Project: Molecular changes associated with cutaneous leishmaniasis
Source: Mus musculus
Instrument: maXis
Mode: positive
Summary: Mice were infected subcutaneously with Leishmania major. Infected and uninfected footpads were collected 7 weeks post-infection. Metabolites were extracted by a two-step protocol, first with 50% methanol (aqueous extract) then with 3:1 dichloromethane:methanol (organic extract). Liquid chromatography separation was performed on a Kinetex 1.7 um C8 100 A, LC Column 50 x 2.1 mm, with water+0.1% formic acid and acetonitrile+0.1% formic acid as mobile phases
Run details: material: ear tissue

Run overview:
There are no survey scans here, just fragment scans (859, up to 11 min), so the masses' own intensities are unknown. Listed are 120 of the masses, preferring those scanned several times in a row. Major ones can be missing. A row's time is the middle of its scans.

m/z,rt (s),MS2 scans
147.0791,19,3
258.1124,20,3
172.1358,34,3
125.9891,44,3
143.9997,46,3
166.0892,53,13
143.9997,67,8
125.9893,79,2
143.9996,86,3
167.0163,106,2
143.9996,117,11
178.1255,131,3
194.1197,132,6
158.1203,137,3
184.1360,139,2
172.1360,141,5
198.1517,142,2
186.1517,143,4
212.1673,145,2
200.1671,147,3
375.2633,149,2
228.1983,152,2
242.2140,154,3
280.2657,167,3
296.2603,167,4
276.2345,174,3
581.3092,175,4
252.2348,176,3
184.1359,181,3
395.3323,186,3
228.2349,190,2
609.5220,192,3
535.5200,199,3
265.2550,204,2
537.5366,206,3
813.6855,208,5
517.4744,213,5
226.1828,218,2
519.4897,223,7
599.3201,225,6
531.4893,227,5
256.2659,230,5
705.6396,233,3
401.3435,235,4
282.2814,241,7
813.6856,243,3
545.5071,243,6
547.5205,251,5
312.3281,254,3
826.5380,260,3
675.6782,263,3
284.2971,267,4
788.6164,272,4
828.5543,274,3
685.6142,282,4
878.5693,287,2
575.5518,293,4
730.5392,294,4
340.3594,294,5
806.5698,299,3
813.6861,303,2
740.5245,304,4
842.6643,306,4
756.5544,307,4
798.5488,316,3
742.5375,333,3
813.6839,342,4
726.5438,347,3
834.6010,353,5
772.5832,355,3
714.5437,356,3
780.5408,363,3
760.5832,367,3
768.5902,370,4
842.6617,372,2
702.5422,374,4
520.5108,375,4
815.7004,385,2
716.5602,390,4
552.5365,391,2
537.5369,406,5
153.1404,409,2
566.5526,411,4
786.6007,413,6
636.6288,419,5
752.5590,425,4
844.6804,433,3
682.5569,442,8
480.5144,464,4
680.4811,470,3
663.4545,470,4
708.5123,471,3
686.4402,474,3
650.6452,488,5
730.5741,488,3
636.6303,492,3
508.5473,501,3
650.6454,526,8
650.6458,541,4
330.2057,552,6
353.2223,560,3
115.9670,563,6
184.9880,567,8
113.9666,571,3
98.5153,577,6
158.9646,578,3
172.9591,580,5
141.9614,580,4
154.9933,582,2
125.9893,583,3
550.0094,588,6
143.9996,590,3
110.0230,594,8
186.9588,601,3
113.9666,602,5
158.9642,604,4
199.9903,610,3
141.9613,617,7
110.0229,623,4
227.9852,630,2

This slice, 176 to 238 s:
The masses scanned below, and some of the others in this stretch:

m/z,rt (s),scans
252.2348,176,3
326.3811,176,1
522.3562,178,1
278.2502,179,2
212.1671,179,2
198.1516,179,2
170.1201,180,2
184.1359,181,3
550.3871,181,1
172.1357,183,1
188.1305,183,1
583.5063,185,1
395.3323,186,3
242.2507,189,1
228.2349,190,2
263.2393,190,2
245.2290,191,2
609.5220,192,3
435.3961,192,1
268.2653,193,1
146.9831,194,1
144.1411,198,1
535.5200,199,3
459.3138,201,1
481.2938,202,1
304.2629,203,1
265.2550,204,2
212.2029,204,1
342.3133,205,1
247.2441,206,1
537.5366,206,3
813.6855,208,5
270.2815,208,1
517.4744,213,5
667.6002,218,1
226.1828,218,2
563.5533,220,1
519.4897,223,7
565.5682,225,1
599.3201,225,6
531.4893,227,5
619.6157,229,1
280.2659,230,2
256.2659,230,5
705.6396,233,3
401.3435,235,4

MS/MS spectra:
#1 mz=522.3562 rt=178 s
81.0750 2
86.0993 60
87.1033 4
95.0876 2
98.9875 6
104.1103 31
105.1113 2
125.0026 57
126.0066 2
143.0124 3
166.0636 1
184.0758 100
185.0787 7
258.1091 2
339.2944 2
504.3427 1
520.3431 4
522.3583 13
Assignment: Ion formula C26H53NO7P+; adduct and structure open. Class: Glycerophospholipids.
Peaks:
- 522.3583 C26H53NO7P+ (precursor)
- 184.0758 C12H10NO+

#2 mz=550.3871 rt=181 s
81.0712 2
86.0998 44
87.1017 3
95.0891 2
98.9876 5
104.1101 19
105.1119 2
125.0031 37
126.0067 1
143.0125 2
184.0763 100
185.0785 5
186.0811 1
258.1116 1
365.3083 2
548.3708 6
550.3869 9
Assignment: Ion formula C28H57NO7P+; adduct and structure open.
Peaks:
- 550.3869 C28H57NO7P+ (precursor)
- 184.0763 C12H10NO+

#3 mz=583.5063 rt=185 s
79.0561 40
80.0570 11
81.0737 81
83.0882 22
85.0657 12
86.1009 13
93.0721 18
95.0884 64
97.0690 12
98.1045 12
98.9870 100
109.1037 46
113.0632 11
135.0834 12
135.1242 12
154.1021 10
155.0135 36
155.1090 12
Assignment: Unknown.

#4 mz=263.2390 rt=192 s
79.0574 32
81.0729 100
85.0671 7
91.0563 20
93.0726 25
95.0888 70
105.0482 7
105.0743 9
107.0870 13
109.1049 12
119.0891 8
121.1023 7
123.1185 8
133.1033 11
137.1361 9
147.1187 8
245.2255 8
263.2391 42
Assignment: Ion formula C18H31O+; adduct and structure open. Some main peaks are unassigned, so the spectrum may be mixed.

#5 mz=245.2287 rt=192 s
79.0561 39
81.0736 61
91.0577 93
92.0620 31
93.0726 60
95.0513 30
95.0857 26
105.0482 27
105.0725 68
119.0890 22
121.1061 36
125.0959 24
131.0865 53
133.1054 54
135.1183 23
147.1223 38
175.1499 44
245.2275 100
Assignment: Best ion formula, uncertain: C18H29+. Another ion of the same compound would help confirm this. Some main peaks are unassigned, so the spectrum may be mixed.

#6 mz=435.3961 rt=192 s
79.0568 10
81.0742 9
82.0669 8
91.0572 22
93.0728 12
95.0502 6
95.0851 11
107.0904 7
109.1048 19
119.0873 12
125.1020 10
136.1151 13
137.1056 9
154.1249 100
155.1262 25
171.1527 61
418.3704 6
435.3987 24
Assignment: Ion formula C27H51N2O2+; adduct and structure open. A better scan would help confirm this. Some main peaks are unassigned, so the spectrum may be mixed.

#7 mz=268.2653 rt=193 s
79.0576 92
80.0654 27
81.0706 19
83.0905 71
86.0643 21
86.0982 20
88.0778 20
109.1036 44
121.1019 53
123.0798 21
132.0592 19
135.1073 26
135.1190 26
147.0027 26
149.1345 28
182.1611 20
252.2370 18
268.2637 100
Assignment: No confident match or formula.

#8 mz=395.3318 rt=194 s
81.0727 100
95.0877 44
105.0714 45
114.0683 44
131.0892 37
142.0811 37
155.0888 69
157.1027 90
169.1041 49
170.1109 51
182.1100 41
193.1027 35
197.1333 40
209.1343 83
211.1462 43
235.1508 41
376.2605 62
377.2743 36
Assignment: Best ion formula, uncertain: C28H43O+. Some main peaks are unassigned, so the spectrum may be mixed.

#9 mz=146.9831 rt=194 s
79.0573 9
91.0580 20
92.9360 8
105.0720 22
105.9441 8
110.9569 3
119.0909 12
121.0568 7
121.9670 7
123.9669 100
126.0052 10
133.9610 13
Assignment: Reads as inorganic or metal-containing ion. A better scan would help confirm this.

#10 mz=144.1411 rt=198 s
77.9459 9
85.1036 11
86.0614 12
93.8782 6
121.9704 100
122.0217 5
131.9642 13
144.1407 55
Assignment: Reads as inorganic or metal-containing ion. A better scan would help confirm this.

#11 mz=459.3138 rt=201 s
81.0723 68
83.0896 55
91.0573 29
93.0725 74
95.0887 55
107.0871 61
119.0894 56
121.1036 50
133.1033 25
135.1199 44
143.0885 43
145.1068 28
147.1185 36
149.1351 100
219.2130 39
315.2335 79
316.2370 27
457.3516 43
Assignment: Best ion formula, uncertain: C28H43O5+. This spectrum alone may not be enough to confirm it. Some main peaks are unassigned, so the spectrum may be mixed.

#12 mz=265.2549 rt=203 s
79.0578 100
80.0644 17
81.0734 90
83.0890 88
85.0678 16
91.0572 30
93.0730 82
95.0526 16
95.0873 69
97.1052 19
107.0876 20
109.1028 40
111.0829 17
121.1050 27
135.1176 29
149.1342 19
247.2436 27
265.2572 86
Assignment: Losses from the precursor: H2O to 247.2436.

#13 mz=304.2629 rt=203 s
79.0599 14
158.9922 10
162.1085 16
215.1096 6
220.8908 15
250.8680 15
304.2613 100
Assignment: Best ion formula, uncertain: C20H34NO+. A better scan would help confirm this.

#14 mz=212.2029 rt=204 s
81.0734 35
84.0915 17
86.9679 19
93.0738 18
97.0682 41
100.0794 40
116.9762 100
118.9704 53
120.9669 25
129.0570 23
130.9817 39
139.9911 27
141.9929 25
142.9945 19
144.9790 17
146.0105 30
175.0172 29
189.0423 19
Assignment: No annotation.

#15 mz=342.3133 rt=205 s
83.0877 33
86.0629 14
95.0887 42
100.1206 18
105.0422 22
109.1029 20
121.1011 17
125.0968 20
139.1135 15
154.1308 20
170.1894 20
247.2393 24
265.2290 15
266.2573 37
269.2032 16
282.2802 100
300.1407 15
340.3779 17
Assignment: Unknown.

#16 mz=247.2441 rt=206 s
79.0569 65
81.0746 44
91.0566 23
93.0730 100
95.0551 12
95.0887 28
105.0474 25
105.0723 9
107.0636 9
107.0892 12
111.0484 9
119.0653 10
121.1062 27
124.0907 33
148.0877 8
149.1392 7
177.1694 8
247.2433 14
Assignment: Not annotated.

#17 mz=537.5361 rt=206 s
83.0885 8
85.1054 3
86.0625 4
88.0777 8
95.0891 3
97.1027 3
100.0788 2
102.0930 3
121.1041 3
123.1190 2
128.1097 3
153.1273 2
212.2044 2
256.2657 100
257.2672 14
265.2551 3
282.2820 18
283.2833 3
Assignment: Ranked ion formulas (unconfirmed): C34H69N2O2+ 0.38.

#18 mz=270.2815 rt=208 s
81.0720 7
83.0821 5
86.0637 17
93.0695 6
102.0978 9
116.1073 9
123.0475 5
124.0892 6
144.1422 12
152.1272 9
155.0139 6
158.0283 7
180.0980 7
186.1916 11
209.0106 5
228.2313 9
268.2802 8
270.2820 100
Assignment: Unknown.

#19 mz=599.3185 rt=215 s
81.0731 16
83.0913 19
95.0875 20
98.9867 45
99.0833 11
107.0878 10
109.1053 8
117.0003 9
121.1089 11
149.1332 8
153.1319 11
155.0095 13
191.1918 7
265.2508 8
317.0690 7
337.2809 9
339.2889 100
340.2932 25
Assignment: Likely the lipid LPI 18:1 (C27H51O12P, [M+H]+).

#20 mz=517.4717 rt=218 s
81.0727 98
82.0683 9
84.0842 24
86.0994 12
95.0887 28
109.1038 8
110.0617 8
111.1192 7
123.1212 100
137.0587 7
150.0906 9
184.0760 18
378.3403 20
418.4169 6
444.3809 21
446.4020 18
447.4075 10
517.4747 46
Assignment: Best ion formula, uncertain: C33H61N2O2+. Some main peaks are unassigned, so the spectrum may be mixed.

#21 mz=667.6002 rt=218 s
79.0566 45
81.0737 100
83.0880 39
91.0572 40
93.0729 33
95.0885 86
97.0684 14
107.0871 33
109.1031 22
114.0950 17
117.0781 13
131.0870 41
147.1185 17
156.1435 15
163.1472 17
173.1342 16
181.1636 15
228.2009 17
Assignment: No confident match or formula.

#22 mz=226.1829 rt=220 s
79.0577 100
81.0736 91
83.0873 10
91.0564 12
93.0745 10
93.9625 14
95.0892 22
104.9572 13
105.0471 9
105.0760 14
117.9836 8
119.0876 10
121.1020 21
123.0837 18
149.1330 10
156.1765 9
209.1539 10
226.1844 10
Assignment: No confident match or formula.

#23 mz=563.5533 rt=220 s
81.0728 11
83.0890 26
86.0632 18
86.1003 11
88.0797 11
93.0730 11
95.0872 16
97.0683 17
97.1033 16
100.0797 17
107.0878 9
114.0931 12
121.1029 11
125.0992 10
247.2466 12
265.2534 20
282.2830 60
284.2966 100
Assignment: Best ion formula, uncertain: C36H71N2O2+. Another ion of the same compound would help confirm this. Some main peaks are unassigned, so the spectrum may be mixed.

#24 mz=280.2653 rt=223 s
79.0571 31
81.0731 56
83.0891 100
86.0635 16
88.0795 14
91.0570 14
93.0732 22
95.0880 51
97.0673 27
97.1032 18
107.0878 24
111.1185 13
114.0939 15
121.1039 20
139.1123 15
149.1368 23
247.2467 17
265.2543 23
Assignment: Best ion formula, uncertain: C18H34NO+. A better scan would help confirm this. Some main peaks are unassigned, so the spectrum may be mixed.

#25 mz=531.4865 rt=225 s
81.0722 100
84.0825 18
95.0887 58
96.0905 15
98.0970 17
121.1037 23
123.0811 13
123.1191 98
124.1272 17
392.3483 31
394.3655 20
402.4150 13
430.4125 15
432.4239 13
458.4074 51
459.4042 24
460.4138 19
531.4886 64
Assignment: Unassigned.

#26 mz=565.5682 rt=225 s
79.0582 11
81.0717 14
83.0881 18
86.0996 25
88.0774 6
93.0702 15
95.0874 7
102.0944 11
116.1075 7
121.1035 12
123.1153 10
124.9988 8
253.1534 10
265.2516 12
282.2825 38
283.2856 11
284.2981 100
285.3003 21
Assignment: Ion formula C36H73N2O2+; adduct and structure open. A better scan would help confirm this.
Candidates for C36H72N2O2 [M+H]+, with the chance of each:
- CCCCCCCCCCCCCCCCCC(=O)NC(C)NC(=O)CCCCCCCCCCCCCCC (in silico), p=0.12
- none of these, p=0.88
Peaks:
- 284.2981 C18H38NO+
- 282.2825 C18H36NO+
- 265.2516 C18H33O+
- 116.1075 C6H14NO+
- 93.0702 C7H9+
- 88.0774 C4H10NO+

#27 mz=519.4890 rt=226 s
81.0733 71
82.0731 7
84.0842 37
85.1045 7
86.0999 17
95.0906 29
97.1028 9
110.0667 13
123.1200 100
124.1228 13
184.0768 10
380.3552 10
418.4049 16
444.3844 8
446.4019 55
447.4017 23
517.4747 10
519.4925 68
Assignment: Best ion formula, uncertain: C33H63N2O2+. Some main peaks are unassigned, so the spectrum may be mixed.

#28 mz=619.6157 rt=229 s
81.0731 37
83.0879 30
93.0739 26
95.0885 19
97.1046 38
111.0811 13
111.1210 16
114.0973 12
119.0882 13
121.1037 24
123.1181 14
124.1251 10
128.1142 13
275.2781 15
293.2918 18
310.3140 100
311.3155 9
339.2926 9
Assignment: Best ion formula, uncertain: C40H79N2O2+. A better scan would help confirm this. Some main peaks are unassigned, so the spectrum may be mixed.

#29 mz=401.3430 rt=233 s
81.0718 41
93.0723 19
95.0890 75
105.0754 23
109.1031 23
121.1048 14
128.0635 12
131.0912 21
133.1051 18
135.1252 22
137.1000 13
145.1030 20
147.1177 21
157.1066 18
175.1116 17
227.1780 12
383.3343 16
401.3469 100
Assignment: Losses from the precursor: H2O to 383.3343.

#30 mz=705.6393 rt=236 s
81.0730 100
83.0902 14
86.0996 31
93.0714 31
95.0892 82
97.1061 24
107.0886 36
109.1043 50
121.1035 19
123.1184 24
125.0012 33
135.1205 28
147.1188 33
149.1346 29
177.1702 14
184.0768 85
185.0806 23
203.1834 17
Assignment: Unassigned.

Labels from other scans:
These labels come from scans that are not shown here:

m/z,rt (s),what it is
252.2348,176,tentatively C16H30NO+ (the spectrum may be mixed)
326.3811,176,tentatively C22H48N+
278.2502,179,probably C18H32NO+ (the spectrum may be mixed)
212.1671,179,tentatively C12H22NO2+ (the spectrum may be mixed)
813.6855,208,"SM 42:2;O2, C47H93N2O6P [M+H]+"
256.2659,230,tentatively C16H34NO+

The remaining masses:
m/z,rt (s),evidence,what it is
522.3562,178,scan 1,C26H53NO7P+
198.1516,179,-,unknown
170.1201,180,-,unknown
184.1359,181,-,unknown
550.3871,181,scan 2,C28H57NO7P+
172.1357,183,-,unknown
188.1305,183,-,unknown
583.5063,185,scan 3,unknown
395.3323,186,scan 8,tentatively C28H43O+ (the spectrum may be mixed)
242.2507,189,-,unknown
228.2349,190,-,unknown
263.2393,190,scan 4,probably C18H31O+ (the spectrum may be mixed)
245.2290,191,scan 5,tentatively C18H29+ (the spectrum may be mixed)
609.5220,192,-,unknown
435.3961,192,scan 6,probably C27H51N2O2+ (the spectrum may be mixed)
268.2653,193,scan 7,unknown
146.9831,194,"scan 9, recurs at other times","probably an inorganic or metal-containing ion (perhaps background, or a peak's tail)"
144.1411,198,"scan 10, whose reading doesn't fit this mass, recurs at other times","unknown (perhaps background, or a peak's tail)"
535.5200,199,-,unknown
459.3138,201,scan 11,tentatively C28H43O5+ (the spectrum may be mixed)
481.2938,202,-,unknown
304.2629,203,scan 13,tentatively C20H34NO+
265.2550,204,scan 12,unknown
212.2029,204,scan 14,unknown
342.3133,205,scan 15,unknown
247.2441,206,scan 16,unknown
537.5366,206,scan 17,unknown
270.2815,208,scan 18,unknown
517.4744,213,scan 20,tentatively C33H61N2O2+ (the spectrum may be mixed)
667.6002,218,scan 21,unknown
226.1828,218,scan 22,unknown
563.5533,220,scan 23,tentatively C36H71N2O2+ (the spectrum may be mixed)
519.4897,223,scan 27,tentatively C33H63N2O2+ (the spectrum may be mixed)
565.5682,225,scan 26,probably C36H73N2O2+
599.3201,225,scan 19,"likely LPI 18:1, C27H51O12P [M+H]+"
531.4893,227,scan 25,unknown
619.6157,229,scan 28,tentatively C40H79N2O2+ (the spectrum may be mixed)
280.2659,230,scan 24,tentatively C18H34NO+ (the spectrum may be mixed)
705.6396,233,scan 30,unknown
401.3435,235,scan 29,unknown